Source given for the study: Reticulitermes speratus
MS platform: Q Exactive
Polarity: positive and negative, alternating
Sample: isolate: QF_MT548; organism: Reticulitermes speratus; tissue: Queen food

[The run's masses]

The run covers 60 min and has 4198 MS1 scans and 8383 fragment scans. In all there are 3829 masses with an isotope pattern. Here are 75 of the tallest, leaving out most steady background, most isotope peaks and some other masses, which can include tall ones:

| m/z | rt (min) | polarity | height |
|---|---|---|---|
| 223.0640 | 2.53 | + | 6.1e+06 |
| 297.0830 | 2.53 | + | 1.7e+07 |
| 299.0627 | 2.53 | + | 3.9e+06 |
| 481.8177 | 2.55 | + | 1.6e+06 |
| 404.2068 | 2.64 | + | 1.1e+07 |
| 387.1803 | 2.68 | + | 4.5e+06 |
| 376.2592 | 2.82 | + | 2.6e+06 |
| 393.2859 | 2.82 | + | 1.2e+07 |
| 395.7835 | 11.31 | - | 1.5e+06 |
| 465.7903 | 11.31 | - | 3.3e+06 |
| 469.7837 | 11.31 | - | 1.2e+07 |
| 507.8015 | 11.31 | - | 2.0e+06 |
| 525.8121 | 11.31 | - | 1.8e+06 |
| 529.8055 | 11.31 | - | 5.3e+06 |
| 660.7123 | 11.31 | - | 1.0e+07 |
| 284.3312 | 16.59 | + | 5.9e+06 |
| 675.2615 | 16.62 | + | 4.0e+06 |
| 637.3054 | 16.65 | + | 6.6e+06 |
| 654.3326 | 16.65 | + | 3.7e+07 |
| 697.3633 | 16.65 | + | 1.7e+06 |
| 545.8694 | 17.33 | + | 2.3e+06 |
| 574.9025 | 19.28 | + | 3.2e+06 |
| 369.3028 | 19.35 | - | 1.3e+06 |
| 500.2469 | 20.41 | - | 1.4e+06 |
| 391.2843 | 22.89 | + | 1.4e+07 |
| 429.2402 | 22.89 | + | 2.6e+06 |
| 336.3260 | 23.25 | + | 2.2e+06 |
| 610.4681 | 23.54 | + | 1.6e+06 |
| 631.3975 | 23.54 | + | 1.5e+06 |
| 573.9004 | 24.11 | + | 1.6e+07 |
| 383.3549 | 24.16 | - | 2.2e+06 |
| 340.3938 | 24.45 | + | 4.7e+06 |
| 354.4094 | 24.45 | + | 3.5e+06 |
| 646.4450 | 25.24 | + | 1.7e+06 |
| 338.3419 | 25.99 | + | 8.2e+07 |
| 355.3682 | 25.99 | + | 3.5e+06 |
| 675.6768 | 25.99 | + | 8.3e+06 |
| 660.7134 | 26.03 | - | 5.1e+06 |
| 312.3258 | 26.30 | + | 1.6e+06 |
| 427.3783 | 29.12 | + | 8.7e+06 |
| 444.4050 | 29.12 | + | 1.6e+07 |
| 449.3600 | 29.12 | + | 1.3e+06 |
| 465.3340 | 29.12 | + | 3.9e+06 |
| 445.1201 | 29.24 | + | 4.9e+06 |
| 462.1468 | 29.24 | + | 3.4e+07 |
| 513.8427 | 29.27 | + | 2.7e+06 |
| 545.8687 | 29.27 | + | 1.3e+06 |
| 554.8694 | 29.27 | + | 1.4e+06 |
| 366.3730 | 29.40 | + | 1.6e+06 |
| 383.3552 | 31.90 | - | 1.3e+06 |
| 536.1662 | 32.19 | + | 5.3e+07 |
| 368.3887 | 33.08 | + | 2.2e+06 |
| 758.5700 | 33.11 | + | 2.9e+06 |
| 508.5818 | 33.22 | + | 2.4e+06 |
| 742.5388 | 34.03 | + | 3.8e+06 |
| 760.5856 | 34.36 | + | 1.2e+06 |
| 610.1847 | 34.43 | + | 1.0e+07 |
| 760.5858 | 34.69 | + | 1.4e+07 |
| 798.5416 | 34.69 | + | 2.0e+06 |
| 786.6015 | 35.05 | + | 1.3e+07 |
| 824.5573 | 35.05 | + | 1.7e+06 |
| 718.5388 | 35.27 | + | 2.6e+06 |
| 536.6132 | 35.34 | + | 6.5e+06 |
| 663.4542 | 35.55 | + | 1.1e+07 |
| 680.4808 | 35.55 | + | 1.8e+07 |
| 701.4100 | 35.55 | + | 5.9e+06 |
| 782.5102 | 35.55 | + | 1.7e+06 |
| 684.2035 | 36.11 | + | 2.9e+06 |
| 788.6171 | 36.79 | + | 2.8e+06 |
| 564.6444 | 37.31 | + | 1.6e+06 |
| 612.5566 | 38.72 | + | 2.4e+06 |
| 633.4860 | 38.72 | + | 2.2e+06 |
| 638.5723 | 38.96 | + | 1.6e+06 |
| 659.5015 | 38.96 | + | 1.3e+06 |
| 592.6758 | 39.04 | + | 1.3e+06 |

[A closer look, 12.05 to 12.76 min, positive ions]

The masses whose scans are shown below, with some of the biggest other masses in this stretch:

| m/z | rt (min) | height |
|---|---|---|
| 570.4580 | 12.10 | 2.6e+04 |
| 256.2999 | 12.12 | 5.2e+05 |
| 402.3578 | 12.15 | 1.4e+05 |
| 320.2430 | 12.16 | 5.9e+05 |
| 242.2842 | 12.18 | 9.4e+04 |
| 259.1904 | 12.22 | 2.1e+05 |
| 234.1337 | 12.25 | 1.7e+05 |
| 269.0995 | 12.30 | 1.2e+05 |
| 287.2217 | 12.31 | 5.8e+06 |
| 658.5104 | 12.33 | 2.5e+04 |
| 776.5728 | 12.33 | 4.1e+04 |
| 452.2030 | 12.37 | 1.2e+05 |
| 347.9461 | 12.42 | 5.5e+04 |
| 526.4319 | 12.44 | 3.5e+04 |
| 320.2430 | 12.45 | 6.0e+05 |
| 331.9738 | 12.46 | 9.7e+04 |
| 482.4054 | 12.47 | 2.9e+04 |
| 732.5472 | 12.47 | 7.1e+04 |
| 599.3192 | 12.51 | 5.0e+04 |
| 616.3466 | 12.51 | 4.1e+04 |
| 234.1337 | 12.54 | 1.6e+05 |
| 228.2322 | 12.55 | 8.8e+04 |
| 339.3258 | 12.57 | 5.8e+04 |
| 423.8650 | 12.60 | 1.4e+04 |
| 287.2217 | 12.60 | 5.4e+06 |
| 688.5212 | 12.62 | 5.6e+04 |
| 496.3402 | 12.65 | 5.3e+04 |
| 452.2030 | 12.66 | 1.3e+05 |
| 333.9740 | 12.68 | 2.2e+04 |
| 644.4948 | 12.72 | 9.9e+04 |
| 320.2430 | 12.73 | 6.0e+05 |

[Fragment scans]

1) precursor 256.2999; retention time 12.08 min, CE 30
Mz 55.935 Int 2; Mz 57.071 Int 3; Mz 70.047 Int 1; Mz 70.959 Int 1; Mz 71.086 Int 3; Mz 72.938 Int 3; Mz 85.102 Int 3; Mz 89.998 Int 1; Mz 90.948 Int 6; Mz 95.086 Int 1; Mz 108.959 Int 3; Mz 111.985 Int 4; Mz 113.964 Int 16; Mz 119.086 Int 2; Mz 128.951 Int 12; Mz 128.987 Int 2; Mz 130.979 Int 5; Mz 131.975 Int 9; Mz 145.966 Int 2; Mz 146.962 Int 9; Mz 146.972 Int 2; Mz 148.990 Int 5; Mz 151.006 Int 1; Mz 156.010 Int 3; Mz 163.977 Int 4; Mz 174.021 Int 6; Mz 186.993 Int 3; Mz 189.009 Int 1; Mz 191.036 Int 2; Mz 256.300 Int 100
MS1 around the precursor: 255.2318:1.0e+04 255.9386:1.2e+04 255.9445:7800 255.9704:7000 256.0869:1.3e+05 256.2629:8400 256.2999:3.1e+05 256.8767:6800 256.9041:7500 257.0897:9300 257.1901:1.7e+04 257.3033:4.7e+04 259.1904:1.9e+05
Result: Ion formula probably C17H38N+. The call may need more than this one scan.

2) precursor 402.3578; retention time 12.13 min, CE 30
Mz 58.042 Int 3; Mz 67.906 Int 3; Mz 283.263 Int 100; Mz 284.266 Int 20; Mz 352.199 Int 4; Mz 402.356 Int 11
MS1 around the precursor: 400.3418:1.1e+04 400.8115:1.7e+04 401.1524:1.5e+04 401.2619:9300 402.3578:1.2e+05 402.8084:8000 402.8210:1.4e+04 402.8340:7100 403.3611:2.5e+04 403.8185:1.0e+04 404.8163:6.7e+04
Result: Candidate ion formulas, none certain: C23H48NO4+ 0.68.

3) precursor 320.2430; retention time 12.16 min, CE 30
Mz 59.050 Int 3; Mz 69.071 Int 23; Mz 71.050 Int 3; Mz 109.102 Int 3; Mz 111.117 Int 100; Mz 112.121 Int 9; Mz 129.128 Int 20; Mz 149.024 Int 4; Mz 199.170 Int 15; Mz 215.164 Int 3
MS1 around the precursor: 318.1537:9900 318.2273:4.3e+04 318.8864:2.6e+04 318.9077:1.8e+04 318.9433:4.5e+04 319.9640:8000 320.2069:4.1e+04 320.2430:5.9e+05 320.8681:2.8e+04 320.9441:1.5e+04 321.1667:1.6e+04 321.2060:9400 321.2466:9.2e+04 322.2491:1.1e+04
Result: Likely formula C16H30O5 ([M+NH4]+, ion C16H34NO5+).
Annotated peaks:
69.071 C5H9+
111.117 C8H15+
129.128 C8H17O+
199.170 C12H23O2+

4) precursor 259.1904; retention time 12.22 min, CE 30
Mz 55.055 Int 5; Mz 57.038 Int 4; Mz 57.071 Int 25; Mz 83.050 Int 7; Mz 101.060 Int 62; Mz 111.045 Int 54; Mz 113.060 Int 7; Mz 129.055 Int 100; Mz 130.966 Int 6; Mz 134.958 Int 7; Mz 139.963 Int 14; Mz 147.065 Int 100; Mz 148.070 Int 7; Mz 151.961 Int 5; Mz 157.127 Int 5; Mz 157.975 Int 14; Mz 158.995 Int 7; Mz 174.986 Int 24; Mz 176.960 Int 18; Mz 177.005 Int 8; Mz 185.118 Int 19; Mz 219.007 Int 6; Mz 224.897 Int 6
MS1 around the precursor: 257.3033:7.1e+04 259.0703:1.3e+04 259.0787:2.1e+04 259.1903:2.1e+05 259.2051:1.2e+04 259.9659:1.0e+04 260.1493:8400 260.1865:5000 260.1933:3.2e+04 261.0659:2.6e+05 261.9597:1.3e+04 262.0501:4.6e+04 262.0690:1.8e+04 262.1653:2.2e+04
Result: Likely formula C14H26O4 ([M+H]+, ion C14H27O4+). Likely class: Fatty Acyls.
Chance of each structure for C14H26O4 [M+H]+:
Diisobutyl adipate, CC(C)COC(=O)CCCCC(=O)OCC(C)C 49%
dibutyladipate, CCCCOC(=O)CCCCC(=O)OCCCC 13%
not listed 38%
Annotated peaks:
55.055 C4H7+
57.071 C4H9+
83.050 C5H7O+
101.060 C5H9O2+
111.045 C6H7O2+
113.060 C6H9O2+
129.055 C6H9O3+
147.065 C6H11O4+
185.118 C10H17O3+ (loss of C4H10O)

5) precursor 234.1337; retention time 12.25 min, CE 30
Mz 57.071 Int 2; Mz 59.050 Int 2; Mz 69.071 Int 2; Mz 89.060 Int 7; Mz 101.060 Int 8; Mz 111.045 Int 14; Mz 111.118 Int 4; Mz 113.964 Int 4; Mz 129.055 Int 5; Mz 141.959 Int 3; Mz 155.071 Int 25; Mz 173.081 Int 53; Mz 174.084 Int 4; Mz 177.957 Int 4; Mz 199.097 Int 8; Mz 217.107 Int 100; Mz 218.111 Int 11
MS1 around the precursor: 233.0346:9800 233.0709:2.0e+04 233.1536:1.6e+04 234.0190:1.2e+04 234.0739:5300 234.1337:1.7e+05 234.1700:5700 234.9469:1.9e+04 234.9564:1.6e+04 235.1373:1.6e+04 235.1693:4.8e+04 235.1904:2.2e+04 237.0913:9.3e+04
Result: The ion is C10H20NO5+.
Annotated peaks:
89.060 C4H9O2+
101.060 C5H9O2+
111.045 C6H7O2+
129.055 C6H9O3+
155.071 C8H11O3+
173.081 C8H13O4+ (loss of C2H7NO)
199.097 C10H15O4+ (loss of H2O + NH3)
217.107 C10H17O5+ (loss of NH3)

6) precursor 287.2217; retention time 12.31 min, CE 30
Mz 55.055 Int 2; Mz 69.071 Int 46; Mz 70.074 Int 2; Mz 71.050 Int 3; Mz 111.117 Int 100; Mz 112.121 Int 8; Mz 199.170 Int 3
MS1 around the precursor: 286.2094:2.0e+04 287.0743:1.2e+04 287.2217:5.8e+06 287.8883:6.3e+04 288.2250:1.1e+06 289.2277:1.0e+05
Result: Neutral formula C16H30O4 ([M+H]+); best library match 2,2,4-Trimethyl-1,3-pentadienol diisobutyrate, SMILES CC(C)C(=O)OCC(C)(C)C(OC(=O)C(C)C)C(C)C. Class: Carboxylic acids and derivatives.
Annotated peaks:
55.055 C4H7+
69.071 C5H9+
71.050 C4H7O+
111.117 C8H15+

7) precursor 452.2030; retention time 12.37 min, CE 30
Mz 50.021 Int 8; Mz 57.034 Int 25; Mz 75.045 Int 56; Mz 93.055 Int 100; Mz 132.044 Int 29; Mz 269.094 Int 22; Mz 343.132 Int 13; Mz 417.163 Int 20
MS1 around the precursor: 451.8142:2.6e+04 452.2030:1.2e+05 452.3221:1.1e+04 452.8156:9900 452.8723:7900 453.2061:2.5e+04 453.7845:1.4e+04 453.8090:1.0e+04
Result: Likely formula C21H26N2O8 ([M+NH4]+, ion C21H30N3O8+). Likely class: Benzene and substituted derivatives.
Chance of each structure for C21H26N2O8 [M+NH4]+:
O=C(Nc1ccc(Cc2ccc(NC(=O)OCC(O)CO)cc2)cc1)OCC(O)CO (in silico) 21%
O=C(Nc1ccc(Cc2ccc(NC(=O)OC(CO)CO)cc2)cc1)OC(CO)CO 6%
not listed 73%
Annotated peaks:
57.034 C3H5O+
75.045 C3H7O2+
93.055 C3H9O3+
132.044 C8H6NO+

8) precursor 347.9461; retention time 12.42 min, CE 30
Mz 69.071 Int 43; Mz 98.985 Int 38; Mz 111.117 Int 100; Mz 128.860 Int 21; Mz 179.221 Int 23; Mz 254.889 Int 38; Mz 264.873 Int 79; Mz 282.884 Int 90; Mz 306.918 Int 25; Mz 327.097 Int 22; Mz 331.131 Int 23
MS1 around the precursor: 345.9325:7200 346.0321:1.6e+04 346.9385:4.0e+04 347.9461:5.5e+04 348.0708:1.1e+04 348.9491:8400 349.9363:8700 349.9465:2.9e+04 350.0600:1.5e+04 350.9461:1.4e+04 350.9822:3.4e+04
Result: Likely inorganic or metal-containing ion.

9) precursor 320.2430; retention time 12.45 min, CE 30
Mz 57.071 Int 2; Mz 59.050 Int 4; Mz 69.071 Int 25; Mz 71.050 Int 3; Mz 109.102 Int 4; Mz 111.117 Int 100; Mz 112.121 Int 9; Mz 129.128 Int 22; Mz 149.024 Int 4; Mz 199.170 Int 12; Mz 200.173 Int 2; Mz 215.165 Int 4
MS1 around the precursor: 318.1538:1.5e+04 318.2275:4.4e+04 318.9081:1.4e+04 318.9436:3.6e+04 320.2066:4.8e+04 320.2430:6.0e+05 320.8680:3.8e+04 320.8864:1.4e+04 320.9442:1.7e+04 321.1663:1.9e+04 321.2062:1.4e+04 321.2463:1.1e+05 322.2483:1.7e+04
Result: Likely formula C16H30O5 ([M+NH4]+, ion C16H34NO5+).
Annotated peaks:
69.071 C5H9+
111.117 C8H15+
129.128 C8H17O+
199.170 C12H23O2+

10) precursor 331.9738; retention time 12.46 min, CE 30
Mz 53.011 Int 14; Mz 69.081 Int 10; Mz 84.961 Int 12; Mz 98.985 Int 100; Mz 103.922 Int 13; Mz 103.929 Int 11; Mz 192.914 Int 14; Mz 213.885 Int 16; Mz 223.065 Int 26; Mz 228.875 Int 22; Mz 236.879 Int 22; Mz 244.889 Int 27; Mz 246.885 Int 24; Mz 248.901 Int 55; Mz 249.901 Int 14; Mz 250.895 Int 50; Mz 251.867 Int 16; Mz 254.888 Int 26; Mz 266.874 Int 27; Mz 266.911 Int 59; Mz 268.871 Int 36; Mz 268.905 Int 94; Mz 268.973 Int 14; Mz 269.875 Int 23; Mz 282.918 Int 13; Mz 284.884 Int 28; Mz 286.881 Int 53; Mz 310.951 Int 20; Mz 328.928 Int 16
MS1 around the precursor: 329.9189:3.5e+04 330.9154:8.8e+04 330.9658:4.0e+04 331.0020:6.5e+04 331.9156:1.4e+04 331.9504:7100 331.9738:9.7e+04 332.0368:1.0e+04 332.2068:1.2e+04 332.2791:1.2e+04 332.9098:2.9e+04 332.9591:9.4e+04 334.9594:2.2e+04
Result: Likely inorganic or metal-containing ion.

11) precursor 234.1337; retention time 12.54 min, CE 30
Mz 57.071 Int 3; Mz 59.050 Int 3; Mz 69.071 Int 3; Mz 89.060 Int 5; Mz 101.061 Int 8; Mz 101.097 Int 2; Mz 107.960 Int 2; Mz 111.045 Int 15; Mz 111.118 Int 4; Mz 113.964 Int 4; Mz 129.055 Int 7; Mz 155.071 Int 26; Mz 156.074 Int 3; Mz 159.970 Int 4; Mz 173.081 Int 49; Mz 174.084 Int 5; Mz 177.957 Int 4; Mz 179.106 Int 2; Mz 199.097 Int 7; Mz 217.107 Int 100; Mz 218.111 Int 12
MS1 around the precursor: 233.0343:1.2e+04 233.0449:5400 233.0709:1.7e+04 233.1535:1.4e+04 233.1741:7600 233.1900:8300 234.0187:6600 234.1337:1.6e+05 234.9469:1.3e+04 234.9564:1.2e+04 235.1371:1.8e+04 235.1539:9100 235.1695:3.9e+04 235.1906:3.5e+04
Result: The ion is C10H20NO5+.
Annotated peaks:
89.060 C4H9O2+
101.061 C5H9O2+
111.045 C6H7O2+
129.055 C6H9O3+
155.071 C8H11O3+
173.081 C8H13O4+ (loss of C2H7NO)
199.097 C10H15O4+ (loss of H2O + NH3)
217.107 C10H17O5+ (loss of NH3)

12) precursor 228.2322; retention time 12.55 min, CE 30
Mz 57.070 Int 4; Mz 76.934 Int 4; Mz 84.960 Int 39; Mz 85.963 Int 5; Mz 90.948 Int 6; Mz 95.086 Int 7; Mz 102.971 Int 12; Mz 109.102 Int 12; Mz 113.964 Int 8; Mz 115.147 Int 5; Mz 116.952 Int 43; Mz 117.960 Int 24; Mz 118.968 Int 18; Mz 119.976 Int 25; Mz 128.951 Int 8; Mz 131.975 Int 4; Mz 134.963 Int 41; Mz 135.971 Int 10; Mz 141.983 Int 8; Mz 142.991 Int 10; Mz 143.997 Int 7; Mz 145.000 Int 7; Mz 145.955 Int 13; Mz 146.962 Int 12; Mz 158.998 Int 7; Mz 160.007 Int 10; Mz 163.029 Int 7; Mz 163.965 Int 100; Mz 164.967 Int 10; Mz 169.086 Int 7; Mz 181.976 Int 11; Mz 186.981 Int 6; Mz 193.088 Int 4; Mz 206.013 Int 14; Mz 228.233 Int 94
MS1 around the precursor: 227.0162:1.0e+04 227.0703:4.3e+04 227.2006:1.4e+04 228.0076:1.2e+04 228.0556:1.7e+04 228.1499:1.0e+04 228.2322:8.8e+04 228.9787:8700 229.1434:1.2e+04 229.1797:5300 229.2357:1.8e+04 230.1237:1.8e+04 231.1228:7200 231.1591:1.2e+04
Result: Likely inorganic or metal-containing ion.

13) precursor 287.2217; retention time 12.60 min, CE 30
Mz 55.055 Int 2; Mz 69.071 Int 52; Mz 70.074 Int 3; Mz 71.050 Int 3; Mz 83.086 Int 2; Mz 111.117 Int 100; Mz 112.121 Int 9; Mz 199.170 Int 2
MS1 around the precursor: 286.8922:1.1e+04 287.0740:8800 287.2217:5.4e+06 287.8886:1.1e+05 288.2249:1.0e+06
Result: 2,2,4-Trimethyl-1,3-pentadienol diisobutyrate, C16H30O4, [M+H]+, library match (level 2). SMILES CC(C)C(=O)OCC(C)(C)C(OC(=O)C(C)C)C(C)C. Compound class: Carboxylic acids and derivatives.
Annotated peaks:
55.055 C4H7+
69.071 C5H9+
71.050 C4H7O+
111.117 C8H15+

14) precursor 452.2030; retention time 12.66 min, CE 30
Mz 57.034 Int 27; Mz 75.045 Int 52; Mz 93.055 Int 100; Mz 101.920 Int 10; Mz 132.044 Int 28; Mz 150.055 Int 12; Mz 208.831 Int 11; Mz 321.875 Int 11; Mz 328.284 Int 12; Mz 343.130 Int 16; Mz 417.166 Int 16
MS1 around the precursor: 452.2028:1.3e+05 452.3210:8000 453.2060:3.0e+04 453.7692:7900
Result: Likely formula C21H26N2O8 ([M+NH4]+, ion C21H30N3O8+). Likely class: Benzene and substituted derivatives.
Chance of each structure for C21H26N2O8 [M+NH4]+:
O=C(Nc1ccc(Cc2ccc(NC(=O)OCC(O)CO)cc2)cc1)OCC(O)CO (in silico) 21%
O=C(Nc1ccc(Cc2ccc(NC(=O)OC(CO)CO)cc2)cc1)OC(CO)CO 6%
not listed 73%
Annotated peaks:
57.034 C3H5O+
75.045 C3H7O2+
93.055 C3H9O3+
132.044 C8H6NO+
150.055 C8H8NO2+
343.130 C18H19N2O5+
417.166 C21H25N2O7+ (loss of H2O + NH3)

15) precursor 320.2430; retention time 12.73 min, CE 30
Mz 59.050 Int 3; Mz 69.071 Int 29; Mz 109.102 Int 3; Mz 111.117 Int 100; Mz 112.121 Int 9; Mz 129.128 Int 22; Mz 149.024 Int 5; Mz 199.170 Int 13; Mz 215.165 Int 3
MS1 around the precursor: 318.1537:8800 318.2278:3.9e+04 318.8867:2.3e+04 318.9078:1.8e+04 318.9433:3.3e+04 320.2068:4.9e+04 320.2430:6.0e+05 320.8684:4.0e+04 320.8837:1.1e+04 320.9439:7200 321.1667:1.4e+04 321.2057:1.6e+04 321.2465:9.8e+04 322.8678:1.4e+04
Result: Likely formula C16H30O5 ([M+NH4]+, ion C16H34NO5+).
Annotated peaks:
69.071 C5H9+
111.117 C8H15+
129.128 C8H17O+
199.170 C12H23O2+

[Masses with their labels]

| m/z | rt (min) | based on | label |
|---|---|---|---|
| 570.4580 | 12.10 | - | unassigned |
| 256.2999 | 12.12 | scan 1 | tentatively C17H38N+ |
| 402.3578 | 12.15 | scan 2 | unassigned |
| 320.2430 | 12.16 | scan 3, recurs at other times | probably C16H30O5 [M+NH4]+ (perhaps background, or a peak's tail) |
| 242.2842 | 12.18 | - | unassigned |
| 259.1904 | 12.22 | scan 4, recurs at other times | probably C14H26O4 [M+H]+ (perhaps background, or a peak's tail) |
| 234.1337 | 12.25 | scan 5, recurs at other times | C10H20NO5+ (perhaps background, or a peak's tail) |
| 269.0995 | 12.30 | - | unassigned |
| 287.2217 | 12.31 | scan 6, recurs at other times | putatively 2,2,4-Trimethyl-1,3-pentadienol diisobutyrate, C16H30O4 [M+H]+, usually a lab contaminant (perhaps background, or a peak's tail) |
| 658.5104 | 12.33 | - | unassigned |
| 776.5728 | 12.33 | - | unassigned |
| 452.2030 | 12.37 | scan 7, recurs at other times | probably C21H26N2O8 [M+NH4]+ (perhaps background, or a peak's tail) |
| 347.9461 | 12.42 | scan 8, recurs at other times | probably an inorganic or metal-containing ion (perhaps background, or a peak's tail) |
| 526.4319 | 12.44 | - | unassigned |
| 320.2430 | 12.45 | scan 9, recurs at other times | probably C16H30O5 [M+NH4]+ (perhaps background, or a peak's tail) |
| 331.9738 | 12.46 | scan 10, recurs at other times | probably an inorganic or metal-containing ion (perhaps background, or a peak's tail) |
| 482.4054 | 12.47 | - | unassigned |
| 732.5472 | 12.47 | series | likely a PEG-type polymer or detergent, in a series 44.026 Da apart in neutral mass |
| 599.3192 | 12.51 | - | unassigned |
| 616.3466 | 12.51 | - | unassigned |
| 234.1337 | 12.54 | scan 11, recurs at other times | C10H20NO5+ (perhaps background, or a peak's tail) |
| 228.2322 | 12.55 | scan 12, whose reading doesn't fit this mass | unassigned |
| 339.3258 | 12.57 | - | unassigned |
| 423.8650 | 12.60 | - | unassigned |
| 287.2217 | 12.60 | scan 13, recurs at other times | putatively 2,2,4-Trimethyl-1,3-pentadienol diisobutyrate, C16H30O4 [M+H]+, usually a lab contaminant (perhaps background, or a peak's tail) |
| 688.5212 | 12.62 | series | likely a PEG-type polymer or detergent, in a series 44.026 Da apart in neutral mass |
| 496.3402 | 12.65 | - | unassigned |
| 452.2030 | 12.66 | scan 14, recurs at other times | probably C21H26N2O8 [M+NH4]+ (perhaps background, or a peak's tail) |
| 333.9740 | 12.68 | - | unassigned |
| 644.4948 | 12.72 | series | likely a PEG-type polymer or detergent, in a series 44.026 Da apart in neutral mass |
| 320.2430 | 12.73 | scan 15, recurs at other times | probably C16H30O5 [M+NH4]+ (perhaps background, or a peak's tail) |